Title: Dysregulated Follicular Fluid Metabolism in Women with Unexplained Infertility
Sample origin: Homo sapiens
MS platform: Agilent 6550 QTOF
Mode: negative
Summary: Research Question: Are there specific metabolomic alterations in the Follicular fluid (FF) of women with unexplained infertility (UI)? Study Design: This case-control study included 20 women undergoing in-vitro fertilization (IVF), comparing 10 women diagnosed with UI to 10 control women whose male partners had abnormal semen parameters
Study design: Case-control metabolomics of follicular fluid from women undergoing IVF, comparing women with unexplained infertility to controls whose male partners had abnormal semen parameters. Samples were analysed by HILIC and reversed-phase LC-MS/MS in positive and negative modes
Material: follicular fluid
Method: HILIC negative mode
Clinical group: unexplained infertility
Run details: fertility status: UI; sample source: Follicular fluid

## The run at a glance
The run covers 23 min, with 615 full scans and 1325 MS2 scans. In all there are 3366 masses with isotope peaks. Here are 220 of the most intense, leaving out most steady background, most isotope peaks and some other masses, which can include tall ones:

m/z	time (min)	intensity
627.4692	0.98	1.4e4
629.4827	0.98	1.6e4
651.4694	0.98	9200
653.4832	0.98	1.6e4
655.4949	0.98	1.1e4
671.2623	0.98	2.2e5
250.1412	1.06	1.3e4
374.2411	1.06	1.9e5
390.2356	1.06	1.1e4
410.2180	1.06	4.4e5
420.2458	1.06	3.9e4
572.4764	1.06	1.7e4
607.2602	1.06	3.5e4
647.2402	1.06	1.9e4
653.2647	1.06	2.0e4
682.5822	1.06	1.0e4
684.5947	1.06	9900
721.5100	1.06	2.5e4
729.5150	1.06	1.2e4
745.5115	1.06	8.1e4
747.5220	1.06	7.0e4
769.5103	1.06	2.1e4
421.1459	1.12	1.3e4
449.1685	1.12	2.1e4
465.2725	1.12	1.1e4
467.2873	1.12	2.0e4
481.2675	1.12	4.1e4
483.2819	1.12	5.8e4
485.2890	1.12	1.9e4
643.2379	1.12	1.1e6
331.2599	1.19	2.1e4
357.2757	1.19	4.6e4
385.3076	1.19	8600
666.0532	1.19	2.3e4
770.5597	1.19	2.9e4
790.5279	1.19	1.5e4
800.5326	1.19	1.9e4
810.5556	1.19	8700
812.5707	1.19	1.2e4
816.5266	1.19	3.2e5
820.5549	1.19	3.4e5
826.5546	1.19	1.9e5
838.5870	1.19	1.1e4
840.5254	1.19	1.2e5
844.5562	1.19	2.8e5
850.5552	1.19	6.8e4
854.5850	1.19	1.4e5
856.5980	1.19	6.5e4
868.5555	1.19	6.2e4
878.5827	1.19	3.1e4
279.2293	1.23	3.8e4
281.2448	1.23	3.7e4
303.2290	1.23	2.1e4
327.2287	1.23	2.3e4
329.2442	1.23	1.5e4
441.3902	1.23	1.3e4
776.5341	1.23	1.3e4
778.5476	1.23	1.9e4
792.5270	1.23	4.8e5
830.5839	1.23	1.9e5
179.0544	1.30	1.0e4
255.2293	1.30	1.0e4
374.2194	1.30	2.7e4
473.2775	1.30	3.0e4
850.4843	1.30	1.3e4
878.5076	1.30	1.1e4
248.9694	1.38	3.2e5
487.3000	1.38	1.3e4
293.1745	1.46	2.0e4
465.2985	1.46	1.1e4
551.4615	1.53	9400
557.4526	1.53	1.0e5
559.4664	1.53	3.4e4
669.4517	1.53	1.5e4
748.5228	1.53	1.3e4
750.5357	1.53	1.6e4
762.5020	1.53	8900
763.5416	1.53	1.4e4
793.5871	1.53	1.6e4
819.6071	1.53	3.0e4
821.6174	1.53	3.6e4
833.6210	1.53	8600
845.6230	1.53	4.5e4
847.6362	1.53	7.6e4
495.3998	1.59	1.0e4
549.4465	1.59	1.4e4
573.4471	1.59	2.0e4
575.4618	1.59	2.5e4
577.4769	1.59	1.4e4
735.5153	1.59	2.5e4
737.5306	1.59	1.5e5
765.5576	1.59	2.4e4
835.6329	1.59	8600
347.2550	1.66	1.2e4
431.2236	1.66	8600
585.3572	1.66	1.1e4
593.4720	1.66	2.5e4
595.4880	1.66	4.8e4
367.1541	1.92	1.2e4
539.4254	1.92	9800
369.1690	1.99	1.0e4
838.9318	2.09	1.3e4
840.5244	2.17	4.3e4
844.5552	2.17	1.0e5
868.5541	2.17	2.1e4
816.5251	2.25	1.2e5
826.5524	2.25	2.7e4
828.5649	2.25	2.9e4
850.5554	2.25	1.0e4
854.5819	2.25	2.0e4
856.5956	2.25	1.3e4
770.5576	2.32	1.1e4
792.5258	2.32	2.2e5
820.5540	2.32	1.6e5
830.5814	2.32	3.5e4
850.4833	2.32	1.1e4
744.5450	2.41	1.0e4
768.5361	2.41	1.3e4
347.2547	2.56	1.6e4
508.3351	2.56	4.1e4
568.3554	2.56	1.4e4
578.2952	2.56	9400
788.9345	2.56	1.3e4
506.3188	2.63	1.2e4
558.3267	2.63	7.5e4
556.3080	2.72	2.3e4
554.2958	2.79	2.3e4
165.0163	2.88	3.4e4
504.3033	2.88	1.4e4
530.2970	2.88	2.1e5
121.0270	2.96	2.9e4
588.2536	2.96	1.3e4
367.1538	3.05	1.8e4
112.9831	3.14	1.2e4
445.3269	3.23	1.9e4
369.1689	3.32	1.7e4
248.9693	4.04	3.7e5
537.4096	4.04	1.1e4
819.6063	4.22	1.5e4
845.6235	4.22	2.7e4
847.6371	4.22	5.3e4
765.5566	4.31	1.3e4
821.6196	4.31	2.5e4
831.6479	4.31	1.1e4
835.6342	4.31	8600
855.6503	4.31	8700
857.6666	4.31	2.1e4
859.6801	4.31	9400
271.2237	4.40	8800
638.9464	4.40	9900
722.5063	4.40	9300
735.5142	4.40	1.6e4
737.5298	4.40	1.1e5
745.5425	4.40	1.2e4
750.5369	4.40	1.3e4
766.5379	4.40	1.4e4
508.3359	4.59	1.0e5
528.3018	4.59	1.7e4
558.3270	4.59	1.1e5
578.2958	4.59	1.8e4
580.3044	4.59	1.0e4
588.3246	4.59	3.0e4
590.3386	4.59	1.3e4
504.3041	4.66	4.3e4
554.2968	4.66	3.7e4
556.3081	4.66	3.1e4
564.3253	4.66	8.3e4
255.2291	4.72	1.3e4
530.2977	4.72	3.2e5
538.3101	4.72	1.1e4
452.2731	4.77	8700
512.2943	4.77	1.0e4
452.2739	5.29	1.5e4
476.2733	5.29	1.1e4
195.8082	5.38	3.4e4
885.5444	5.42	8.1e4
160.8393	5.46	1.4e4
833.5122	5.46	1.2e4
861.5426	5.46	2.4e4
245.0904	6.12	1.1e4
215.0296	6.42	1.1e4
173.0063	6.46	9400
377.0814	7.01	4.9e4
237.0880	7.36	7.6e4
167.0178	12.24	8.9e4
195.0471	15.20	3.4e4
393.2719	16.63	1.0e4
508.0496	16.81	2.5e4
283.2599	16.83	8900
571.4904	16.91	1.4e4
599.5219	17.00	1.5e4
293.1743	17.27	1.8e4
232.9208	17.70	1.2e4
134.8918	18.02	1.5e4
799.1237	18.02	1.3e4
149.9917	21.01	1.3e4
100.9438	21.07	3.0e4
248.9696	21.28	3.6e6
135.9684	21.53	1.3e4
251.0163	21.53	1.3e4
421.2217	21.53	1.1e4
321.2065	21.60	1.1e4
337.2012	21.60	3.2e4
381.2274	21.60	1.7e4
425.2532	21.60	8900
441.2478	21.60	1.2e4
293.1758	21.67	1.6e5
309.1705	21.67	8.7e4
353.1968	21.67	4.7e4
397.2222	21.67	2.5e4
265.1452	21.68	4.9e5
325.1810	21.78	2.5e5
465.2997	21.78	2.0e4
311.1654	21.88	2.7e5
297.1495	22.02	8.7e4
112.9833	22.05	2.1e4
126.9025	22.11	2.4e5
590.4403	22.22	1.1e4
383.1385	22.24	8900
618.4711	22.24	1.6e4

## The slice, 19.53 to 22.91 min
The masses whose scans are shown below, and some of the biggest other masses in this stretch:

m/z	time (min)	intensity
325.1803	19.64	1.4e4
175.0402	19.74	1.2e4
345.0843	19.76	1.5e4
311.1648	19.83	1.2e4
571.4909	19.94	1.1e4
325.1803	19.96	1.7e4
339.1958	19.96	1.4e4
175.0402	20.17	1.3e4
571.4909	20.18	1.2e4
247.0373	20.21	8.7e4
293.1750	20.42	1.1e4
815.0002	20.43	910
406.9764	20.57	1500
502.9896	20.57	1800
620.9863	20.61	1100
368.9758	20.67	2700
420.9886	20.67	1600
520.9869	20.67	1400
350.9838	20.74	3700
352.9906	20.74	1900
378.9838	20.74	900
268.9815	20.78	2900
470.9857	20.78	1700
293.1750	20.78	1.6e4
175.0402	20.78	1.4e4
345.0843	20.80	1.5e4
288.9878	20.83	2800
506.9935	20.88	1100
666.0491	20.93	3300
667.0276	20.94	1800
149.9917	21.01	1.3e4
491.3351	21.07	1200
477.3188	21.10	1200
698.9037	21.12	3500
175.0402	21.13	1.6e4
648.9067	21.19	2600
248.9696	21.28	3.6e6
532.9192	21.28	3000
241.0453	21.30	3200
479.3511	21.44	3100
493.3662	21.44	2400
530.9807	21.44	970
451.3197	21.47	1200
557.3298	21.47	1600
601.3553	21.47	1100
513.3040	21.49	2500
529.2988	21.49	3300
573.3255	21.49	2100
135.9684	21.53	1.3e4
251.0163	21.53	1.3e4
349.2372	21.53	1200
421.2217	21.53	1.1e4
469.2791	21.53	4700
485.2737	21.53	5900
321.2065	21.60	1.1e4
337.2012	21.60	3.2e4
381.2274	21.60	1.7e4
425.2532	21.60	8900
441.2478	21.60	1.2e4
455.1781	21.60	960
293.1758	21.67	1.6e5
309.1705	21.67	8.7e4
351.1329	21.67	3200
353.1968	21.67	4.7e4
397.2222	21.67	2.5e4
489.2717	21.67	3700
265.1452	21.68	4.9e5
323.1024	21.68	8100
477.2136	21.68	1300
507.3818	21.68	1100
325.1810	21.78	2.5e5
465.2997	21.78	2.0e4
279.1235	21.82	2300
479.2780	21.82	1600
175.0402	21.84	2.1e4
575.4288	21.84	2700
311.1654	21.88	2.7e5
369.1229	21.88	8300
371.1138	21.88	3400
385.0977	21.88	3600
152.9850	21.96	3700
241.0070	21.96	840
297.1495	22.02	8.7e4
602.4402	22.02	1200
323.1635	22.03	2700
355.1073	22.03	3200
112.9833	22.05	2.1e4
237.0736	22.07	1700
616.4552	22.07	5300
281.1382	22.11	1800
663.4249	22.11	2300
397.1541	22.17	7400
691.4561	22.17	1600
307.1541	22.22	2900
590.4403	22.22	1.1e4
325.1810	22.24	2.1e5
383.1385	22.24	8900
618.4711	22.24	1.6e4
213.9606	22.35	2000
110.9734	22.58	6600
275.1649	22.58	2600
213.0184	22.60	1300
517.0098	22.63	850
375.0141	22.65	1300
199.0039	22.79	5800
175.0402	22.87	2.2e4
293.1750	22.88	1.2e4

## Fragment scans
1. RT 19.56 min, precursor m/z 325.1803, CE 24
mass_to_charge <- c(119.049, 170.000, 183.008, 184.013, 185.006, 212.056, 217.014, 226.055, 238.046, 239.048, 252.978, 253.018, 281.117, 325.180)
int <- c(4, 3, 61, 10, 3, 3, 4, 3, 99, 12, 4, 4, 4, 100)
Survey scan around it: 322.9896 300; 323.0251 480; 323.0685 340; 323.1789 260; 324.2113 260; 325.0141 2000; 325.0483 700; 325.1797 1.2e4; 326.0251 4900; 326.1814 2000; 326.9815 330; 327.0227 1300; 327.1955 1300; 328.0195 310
Best ion formula, uncertain: C18H29O3S-. This spectrum alone may not be enough to confirm it. Much of the strong signal is not assigned to this ion.

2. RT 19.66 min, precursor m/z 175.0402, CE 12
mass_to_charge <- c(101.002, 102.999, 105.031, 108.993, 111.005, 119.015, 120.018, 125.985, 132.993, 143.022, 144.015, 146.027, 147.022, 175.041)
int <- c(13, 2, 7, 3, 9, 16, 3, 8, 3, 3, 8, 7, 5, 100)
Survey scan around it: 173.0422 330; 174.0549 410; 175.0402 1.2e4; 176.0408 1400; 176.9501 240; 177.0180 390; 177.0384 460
Reads as calcium adduct ion (CaC4H11N2O3-). A better scan would help confirm this. Estimated probability 0.80.

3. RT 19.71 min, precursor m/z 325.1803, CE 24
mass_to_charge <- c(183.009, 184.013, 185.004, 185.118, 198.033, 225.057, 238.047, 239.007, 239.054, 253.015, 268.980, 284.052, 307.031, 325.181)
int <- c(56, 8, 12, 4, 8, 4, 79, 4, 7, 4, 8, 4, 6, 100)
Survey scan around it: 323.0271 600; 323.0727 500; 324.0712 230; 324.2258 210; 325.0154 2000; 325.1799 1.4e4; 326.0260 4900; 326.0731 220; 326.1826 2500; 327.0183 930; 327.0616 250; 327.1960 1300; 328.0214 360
Best ion formula, uncertain: C18H29O3S-. This spectrum alone may not be enough to confirm it. Much of the strong signal is not assigned to this ion.

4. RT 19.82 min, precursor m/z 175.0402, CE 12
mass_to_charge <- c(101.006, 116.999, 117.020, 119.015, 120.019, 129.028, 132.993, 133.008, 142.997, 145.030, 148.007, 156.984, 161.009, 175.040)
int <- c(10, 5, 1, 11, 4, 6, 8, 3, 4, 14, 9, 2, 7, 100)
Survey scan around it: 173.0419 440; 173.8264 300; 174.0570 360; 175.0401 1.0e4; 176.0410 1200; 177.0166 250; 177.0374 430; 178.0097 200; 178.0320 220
Reads as calcium adduct ion (CaC4H11N2O3-). A better scan would help confirm this. Estimated probability 0.80.

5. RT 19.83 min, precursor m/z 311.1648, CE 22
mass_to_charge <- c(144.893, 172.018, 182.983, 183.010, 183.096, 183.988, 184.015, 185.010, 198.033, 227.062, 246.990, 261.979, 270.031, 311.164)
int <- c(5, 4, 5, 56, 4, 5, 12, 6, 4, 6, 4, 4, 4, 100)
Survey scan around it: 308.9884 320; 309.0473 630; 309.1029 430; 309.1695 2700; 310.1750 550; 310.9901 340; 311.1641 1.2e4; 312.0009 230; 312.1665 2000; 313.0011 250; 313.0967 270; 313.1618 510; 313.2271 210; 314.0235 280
Best ion formula, uncertain: C20H23O3-. A better scan would help confirm this.

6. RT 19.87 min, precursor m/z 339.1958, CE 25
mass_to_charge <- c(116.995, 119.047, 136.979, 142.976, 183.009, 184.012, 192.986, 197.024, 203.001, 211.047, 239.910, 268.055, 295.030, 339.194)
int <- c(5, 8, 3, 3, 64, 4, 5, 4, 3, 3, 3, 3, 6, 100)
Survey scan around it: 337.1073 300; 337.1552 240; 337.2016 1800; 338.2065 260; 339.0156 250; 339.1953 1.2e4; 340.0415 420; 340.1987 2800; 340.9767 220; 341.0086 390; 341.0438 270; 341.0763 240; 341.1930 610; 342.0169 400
Best ion formula, uncertain: C22H27O3-. A better scan would help confirm this.

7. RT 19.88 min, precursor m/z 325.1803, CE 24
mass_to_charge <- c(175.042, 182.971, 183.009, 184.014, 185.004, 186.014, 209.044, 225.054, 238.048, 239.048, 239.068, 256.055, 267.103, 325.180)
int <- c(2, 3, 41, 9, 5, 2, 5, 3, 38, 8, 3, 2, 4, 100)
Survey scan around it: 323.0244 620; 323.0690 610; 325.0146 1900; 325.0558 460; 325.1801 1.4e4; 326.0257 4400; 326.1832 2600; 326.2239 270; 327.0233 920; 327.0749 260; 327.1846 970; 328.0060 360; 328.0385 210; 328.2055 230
Best ion formula, uncertain: C18H29O3S-. This spectrum alone may not be enough to confirm it.

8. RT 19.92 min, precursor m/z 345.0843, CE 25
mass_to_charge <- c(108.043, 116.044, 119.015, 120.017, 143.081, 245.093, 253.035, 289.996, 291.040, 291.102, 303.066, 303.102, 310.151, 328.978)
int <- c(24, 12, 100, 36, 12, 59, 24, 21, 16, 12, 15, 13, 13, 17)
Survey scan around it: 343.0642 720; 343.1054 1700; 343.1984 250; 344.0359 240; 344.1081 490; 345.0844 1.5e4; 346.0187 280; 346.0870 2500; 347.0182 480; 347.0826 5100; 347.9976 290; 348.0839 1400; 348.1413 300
Small ions: 143.081 C6H11N2O2-.

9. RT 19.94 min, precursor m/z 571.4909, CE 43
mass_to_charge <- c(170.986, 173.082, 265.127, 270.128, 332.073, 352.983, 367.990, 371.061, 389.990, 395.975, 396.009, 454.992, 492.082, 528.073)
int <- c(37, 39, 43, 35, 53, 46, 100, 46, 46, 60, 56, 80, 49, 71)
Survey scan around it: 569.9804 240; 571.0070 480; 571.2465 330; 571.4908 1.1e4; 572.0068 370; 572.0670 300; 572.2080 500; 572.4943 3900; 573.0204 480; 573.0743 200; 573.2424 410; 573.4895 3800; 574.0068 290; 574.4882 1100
Best ion formula, uncertain: C34H67O6-. Much of the strong signal is not assigned to this ion.

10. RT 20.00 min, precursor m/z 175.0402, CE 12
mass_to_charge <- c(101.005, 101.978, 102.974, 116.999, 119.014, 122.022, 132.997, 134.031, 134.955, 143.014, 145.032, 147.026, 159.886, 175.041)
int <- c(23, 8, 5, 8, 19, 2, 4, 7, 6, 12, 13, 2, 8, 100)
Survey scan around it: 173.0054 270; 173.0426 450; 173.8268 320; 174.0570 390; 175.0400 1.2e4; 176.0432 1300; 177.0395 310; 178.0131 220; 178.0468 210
Reads as calcium adduct ion (CaC4H11N2O3-). A better scan would help confirm this. Estimated probability 0.80.

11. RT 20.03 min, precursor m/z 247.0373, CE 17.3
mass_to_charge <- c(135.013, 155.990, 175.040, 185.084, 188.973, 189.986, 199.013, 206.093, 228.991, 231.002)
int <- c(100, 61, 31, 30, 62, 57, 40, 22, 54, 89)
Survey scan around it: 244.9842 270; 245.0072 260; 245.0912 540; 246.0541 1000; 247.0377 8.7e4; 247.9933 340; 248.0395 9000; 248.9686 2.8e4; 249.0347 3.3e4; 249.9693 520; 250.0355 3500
Best ion formula, uncertain: C8H11N2O5S-. A better scan would help confirm this.

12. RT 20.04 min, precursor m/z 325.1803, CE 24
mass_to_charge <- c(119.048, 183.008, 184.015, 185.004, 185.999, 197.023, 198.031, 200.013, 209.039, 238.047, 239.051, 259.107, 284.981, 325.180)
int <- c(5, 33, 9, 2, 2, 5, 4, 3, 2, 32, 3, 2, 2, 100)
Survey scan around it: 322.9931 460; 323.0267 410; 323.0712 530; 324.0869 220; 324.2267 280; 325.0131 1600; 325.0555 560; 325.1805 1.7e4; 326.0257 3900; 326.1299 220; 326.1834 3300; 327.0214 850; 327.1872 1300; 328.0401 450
Best ion formula, uncertain: C18H29O3S-. This spectrum alone may not be enough to confirm it.

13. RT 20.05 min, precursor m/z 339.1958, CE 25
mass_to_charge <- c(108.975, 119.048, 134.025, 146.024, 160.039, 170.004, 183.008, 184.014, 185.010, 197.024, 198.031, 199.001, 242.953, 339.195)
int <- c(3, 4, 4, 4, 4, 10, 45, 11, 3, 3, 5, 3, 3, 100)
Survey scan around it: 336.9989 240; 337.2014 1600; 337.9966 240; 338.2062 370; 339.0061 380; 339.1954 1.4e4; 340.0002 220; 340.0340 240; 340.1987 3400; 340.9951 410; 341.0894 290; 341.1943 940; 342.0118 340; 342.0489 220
Best ion formula, uncertain: C22H27O3-. A better scan would help confirm this. Estimated probability 0.80.

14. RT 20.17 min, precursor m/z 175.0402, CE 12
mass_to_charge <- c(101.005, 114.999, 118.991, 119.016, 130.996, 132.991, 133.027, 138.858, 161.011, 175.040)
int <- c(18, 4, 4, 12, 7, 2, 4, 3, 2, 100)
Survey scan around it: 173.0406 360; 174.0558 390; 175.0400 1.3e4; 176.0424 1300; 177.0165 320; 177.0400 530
Reads as calcium adduct ion (CaC4H11N2O3-). A better scan would help confirm this. Estimated probability 0.80.

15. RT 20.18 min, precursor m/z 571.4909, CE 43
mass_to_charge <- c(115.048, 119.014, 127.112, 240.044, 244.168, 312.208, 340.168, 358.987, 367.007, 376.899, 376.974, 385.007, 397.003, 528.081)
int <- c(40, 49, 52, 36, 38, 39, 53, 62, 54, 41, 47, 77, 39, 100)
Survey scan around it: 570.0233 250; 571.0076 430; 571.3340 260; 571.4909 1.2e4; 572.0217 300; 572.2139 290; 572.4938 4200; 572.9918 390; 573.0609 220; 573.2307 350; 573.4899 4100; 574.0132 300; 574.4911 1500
Best ion formula, uncertain: C34H67O6-. Much of the strong signal is not assigned to this ion.

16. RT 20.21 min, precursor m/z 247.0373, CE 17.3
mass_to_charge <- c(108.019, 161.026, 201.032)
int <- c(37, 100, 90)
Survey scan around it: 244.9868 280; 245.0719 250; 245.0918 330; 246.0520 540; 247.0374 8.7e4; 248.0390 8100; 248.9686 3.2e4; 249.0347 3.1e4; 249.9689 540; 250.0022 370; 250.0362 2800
Best ion formula, uncertain: C8H11N2O5S-. Estimated probability 0.72.
Fragment ions: 161.026 C6H9O3S- (loss of C2H2N2O2); 201.032 C7H9N2O3S- (loss of CH2O2)

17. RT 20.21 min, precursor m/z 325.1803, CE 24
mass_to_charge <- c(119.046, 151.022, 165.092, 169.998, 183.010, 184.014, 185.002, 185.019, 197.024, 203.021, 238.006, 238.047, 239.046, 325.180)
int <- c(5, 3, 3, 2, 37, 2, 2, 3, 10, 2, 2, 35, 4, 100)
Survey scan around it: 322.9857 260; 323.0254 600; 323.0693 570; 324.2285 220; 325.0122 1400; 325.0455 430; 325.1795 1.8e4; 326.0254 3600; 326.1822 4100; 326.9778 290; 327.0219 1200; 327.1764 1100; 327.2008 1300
Best ion formula, uncertain: C18H29O3S-. This spectrum alone may not be enough to confirm it.

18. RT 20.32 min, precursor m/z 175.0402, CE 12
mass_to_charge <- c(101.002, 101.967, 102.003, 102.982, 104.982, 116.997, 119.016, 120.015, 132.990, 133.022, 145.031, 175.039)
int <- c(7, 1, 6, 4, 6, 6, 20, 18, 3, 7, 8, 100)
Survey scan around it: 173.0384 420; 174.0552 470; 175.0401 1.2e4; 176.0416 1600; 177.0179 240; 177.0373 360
Reads as calcium adduct ion (CaC5H10N3Na-). Estimated probability 0.59.

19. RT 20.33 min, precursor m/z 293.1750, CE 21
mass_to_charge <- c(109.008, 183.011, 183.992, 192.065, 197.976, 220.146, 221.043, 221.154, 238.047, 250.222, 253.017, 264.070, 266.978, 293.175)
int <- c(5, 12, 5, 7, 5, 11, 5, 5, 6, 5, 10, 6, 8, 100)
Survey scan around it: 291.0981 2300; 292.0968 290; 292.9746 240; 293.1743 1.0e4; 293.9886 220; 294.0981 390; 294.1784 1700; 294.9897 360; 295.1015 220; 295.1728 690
Best ion formula, uncertain: C17H25O4-. A better scan would help confirm this.

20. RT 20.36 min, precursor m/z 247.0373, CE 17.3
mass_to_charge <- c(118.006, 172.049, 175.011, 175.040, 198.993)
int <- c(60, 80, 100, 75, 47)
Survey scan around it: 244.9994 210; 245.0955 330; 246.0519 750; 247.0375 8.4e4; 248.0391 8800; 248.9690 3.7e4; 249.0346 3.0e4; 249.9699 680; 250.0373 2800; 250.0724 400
Best ion formula, uncertain: C8H11N2O5S-. A better scan would help confirm this.

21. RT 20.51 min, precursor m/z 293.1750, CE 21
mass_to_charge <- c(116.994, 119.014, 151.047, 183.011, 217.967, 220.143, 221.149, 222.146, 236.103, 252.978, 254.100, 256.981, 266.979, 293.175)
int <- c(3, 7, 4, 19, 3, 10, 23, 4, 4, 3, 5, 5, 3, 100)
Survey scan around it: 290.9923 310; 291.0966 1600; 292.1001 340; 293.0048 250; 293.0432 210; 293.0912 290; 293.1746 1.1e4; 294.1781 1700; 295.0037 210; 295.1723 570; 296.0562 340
Best ion formula, uncertain: C17H25O4-.

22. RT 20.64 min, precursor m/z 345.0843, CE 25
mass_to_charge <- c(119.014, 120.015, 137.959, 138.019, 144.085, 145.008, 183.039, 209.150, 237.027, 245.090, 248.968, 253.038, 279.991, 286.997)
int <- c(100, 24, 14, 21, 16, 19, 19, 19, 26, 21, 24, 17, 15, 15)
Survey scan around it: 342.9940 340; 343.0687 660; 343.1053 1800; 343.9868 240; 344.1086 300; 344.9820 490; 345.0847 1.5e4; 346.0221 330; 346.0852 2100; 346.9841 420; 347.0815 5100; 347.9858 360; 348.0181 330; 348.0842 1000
Candidate ion formulas, none certain: C13H18N2O7P- 0.15.

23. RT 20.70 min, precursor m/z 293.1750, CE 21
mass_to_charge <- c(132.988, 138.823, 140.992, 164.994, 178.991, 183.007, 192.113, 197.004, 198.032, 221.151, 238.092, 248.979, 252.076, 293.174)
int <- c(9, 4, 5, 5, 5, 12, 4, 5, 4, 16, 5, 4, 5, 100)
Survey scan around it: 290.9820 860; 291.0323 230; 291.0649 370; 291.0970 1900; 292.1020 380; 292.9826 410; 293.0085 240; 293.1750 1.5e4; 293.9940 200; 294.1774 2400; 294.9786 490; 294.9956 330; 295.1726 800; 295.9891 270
Best ion formula, uncertain: C17H25O4-. A better scan would help confirm this.

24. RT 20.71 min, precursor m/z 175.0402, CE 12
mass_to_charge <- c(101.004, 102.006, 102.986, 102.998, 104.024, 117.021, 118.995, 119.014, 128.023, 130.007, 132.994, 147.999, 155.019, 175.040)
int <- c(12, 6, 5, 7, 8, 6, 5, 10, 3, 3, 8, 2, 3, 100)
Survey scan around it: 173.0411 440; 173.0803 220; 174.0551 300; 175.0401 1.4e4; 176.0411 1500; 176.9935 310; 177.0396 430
Reads as calcium adduct ion (CaC4H11N2O3-). A better scan would help confirm this. Estimated probability 0.80.

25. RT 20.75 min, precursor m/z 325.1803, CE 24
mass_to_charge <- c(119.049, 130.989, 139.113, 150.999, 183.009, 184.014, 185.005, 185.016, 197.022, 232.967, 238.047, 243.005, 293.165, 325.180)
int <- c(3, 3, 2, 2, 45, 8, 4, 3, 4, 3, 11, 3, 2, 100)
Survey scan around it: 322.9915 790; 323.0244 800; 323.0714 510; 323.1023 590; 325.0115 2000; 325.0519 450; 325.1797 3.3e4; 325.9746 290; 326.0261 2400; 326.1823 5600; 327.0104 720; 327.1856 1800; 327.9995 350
Composition C18H29O3S-; not identified further. A better scan would help confirm this.

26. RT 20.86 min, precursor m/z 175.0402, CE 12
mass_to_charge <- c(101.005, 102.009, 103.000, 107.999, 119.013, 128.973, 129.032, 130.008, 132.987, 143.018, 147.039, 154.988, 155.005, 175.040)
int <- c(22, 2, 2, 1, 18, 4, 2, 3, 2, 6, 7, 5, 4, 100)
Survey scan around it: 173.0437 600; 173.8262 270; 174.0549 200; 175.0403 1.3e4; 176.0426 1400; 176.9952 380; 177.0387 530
Reads as calcium adduct ion (CaC4H11N2O3-). A better scan would help confirm this. Estimated probability 0.80.

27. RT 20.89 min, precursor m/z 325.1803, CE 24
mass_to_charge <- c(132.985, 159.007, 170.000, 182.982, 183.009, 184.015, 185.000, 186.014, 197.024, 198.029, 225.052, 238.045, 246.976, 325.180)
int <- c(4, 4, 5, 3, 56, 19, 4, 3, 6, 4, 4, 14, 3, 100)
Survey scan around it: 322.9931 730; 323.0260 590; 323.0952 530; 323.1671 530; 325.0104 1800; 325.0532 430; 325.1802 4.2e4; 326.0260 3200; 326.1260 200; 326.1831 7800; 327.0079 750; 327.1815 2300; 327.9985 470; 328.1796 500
Reads as iron adduct ion (FeC12H33N2O4-). Estimated probability 0.54.

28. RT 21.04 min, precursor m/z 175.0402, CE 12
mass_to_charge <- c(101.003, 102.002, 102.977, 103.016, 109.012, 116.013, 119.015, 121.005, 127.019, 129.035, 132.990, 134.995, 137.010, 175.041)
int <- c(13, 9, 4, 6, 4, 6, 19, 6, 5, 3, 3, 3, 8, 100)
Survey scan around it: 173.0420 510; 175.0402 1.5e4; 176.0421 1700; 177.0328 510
Reads as calcium adduct ion (CaC4H11N2O3-). A better scan would help confirm this. Estimated probability 0.80.

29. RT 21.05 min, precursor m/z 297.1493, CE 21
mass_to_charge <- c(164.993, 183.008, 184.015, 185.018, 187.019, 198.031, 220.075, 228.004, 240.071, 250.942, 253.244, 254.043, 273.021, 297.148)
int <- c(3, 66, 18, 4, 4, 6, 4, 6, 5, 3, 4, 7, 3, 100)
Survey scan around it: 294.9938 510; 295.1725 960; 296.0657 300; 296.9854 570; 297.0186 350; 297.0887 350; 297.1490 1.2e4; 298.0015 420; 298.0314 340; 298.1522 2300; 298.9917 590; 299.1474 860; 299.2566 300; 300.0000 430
Composition C19H21O3-; not identified further. A better scan would help confirm this.

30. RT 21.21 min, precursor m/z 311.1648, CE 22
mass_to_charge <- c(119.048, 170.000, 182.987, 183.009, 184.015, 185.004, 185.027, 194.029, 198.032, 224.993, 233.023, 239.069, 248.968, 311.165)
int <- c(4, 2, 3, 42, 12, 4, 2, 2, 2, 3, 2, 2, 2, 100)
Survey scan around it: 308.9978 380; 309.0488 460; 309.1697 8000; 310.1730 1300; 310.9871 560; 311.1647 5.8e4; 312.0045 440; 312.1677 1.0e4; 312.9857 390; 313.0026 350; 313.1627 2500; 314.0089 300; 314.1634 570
Composition C17H27O3S-; not identified further. A better scan would help confirm this.

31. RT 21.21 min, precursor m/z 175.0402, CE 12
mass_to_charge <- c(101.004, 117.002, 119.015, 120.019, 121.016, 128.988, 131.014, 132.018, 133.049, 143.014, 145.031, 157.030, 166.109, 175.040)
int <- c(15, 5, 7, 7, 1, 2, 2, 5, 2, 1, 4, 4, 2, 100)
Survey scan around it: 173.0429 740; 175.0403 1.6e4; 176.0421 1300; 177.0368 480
Reads as calcium adduct ion (CaC4H11N2O3-). A better scan would help confirm this. Estimated probability 0.80.

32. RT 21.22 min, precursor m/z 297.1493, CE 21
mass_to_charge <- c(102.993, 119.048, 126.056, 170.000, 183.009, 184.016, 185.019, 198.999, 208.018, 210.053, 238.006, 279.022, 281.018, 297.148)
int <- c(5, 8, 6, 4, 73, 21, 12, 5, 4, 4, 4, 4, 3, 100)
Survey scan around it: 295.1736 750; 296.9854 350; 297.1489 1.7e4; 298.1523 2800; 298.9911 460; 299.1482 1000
Best ion formula, uncertain: C19H21O3-. A better scan would help confirm this.

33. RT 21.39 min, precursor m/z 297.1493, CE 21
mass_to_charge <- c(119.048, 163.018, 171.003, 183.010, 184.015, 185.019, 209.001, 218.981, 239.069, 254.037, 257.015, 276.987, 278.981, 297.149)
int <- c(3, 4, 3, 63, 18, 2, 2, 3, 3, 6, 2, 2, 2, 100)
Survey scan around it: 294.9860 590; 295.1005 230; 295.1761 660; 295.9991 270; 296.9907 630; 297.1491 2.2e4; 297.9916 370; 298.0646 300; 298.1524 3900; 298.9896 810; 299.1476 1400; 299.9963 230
Ion C16H25O3S-, likely [M-H]- of C16H26O3S; structure open. Estimated probability 0.90. Class: Benzene and substituted derivatives.
Possible structures for C16H26O3S [M-H]- (probability): 0.23 4-decan-2-ylbenzenesulfonic acid, CCCCCCCCC(C)c1ccc(S(=O)(=O)O)cc1; 0.06 4-decan-3-ylbenzenesulfonic acid, CCCCCCCC(CC)c1ccc(S(=O)(=O)O)cc1; 0.04 C10-LAS, CCCCCCC(CCC)c1ccc(S(=O)(=O)O)cc1; 0.04 4-decan-5-ylbenzenesulfonic acid, CCCCCC(CCCC)c1ccc(S(=O)(=O)O)cc1; 0.63 other
Fragment ions: 119.048 C8H7O-; 183.010 C8H7O3S-; 297.149 C16H25O3S- precursor

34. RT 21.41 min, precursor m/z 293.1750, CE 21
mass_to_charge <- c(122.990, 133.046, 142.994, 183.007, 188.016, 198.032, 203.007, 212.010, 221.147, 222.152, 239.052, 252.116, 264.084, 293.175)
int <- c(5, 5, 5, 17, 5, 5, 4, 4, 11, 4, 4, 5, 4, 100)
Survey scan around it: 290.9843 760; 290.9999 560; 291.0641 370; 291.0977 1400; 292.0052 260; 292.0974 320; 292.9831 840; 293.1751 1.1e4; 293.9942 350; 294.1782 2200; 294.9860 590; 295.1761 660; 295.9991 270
Best ion formula, uncertain: C17H25O4-. A better scan would help confirm this.

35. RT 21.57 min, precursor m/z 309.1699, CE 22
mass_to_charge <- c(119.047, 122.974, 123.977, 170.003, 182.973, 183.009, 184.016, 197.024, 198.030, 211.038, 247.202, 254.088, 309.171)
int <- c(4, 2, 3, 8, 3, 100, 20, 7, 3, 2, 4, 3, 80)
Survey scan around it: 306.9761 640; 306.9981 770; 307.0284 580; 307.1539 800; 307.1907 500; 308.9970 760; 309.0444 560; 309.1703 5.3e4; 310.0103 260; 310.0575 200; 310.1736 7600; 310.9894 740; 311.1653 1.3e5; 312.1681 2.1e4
Best ion formula, uncertain: C14H29O5S-. Much of the strong signal is not assigned to this ion.

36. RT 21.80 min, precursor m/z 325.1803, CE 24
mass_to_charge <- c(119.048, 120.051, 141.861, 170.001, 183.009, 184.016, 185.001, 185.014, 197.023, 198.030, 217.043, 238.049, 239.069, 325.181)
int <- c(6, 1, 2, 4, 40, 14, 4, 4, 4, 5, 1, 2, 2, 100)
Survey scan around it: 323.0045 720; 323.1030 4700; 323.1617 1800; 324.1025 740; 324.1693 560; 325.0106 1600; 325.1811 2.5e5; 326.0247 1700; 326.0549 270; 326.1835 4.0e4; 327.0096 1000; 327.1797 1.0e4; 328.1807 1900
Composition C18H29O3S-; not identified further. A better scan would help confirm this.

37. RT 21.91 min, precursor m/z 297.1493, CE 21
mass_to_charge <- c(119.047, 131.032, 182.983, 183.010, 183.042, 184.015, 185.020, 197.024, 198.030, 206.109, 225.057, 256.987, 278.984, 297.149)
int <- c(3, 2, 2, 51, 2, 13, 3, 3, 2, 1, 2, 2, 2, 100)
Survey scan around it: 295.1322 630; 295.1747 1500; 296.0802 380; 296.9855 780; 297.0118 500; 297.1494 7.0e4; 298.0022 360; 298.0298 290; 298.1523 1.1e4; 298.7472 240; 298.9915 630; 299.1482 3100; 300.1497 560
Composition C16H25O3S-; not identified further. A better scan would help confirm this.

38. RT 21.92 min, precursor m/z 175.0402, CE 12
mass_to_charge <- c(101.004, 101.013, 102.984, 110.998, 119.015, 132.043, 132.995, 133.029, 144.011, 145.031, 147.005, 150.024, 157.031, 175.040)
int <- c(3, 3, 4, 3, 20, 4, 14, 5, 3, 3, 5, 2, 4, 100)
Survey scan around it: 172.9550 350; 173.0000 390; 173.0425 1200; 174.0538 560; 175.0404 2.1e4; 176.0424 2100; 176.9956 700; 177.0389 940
Reads as calcium adduct ion (CaC4H11N2O3-). A better scan would help confirm this. Estimated probability 0.80.

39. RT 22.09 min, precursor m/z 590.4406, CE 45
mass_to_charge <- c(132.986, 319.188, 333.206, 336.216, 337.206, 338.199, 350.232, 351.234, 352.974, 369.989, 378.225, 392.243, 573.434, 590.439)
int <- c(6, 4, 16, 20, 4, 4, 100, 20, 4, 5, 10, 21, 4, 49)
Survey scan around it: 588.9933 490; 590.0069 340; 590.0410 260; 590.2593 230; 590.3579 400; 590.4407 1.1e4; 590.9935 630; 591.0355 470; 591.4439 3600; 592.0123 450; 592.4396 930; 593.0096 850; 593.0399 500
Candidate ion formulas, none certain: C35H60NO6- 0.27.

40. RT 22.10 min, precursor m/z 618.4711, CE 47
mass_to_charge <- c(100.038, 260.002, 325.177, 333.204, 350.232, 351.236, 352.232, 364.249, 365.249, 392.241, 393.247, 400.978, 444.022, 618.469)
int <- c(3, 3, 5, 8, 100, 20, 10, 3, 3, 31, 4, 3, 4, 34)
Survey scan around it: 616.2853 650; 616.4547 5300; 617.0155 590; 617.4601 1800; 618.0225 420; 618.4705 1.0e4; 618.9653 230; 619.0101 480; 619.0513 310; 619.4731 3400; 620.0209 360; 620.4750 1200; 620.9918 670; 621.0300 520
Composition C34H68NO6S-; not identified further. A better scan would help confirm this. Much of the strong signal is not assigned to this ion.

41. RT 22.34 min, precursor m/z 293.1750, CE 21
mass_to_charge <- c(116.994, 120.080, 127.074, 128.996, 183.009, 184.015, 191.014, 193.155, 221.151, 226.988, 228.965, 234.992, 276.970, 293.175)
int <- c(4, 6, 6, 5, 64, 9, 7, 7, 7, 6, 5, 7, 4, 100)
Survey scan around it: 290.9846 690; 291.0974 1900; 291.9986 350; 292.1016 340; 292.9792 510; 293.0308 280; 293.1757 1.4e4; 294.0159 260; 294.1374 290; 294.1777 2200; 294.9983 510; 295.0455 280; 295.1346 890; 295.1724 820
Best ion formula, uncertain: C17H25O4-. A better scan would help confirm this.

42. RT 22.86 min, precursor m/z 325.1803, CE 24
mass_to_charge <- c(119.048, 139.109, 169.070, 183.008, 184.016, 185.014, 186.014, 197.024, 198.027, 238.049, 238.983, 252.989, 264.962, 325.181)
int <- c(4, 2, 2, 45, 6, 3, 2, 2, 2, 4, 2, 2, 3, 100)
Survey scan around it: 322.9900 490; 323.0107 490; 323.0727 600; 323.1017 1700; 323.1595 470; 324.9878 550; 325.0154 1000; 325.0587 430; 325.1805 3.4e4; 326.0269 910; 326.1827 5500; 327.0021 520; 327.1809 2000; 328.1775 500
Reads as iron adduct ion (FeC12H33N2O4-). Estimated probability 0.54.

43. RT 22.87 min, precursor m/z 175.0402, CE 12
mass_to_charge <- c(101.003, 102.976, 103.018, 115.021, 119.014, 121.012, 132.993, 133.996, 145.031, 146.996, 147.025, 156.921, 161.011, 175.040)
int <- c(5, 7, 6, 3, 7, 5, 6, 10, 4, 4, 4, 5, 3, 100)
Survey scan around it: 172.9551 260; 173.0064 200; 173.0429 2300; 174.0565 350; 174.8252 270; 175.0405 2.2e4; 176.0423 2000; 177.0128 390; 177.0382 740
Reads as calcium adduct ion (CaC4H11N2O3-). A better scan would help confirm this. Estimated probability 0.80.

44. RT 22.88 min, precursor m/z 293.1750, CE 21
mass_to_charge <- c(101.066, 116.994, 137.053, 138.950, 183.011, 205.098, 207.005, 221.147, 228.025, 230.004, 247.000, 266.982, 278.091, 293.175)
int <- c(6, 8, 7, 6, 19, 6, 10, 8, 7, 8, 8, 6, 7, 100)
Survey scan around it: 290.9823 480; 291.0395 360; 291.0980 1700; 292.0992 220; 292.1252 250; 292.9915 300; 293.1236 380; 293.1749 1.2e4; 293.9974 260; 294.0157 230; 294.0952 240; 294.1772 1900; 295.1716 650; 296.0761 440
Best ion formula, uncertain: C17H25O4-. A better scan would help confirm this.

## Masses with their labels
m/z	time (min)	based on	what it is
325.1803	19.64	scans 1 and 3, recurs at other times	tentatively C18H29O3S- (the spectrum may be mixed) (perhaps background, or a peak's tail)
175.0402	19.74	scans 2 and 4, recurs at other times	probably a calcium adduct ion (perhaps background, or a peak's tail)
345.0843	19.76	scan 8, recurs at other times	unlabelled (perhaps background, or a peak's tail)
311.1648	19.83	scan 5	tentatively C20H23O3-
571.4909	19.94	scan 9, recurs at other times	tentatively C34H67O6- (the spectrum may be mixed) (perhaps background, or a peak's tail)
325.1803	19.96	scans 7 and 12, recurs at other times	tentatively C18H29O3S- (perhaps background, or a peak's tail)
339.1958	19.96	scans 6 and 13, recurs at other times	tentatively C22H27O3- (perhaps background, or a peak's tail)
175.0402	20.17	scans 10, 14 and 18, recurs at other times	probably a calcium adduct ion (perhaps background, or a peak's tail)
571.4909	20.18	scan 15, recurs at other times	tentatively C34H67O6- (the spectrum may be mixed) (perhaps background, or a peak's tail)
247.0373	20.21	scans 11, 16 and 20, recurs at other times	tentatively C8H11N2O5S- (perhaps background, or a peak's tail)
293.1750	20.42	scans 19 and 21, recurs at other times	tentatively C17H25O4- (perhaps background, or a peak's tail)
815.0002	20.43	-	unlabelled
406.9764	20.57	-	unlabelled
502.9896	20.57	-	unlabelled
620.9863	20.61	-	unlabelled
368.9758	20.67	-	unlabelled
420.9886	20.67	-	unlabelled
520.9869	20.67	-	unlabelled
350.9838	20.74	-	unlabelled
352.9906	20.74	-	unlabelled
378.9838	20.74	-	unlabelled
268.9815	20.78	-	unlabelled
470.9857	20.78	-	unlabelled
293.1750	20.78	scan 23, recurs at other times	tentatively C17H25O4- (perhaps background, or a peak's tail)
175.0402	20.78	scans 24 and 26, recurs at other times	probably a calcium adduct ion (perhaps background, or a peak's tail)
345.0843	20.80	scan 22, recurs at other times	unlabelled (perhaps background, or a peak's tail)
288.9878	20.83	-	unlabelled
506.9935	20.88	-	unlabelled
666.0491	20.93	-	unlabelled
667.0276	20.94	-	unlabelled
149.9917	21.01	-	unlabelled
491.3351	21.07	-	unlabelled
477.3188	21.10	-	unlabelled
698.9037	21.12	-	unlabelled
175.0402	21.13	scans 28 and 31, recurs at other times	probably a calcium adduct ion (perhaps background, or a peak's tail)
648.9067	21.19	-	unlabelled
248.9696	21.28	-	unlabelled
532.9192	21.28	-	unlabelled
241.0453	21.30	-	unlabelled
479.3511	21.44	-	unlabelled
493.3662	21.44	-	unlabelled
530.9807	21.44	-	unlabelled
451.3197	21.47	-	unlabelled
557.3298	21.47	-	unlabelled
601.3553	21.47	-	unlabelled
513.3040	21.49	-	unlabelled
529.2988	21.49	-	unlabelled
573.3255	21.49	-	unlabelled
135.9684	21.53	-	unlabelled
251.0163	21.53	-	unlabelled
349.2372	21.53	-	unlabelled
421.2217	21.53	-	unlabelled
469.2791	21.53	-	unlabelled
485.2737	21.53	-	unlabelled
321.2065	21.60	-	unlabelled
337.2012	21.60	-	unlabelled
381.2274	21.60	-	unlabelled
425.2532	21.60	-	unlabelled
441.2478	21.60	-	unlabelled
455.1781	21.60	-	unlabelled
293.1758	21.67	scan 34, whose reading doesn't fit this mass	unlabelled
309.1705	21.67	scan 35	tentatively C14H29O5S- (the spectrum may be mixed)
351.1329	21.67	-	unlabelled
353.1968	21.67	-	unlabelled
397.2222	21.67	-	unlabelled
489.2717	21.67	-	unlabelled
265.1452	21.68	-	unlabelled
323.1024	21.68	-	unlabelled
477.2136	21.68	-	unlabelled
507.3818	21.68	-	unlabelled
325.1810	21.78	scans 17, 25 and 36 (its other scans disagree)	tentatively C18H29O3S-
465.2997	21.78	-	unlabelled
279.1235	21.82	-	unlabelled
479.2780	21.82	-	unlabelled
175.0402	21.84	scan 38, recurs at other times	probably a calcium adduct ion (perhaps background, or a peak's tail)
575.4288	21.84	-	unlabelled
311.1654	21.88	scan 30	probably C17H27O3S-
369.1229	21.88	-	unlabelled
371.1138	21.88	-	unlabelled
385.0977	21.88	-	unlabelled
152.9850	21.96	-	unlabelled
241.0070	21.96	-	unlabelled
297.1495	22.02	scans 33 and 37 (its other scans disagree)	probably C16H26O3S [M-H]-
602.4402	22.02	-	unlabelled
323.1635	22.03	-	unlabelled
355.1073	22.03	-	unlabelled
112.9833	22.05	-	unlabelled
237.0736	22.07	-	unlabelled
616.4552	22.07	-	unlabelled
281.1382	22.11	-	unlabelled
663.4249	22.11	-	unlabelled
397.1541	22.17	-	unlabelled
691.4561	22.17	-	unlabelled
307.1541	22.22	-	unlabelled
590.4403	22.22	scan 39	unlabelled
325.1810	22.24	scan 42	probably an iron adduct ion
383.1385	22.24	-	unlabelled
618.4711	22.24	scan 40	probably C34H68NO6S- (the spectrum may be mixed)
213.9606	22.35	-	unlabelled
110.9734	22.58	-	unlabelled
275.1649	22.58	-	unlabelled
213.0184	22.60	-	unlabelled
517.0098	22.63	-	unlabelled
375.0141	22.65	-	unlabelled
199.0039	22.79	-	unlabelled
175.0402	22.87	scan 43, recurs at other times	probably a calcium adduct ion (perhaps background, or a peak's tail)
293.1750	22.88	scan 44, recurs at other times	tentatively C17H25O4- (perhaps background, or a peak's tail)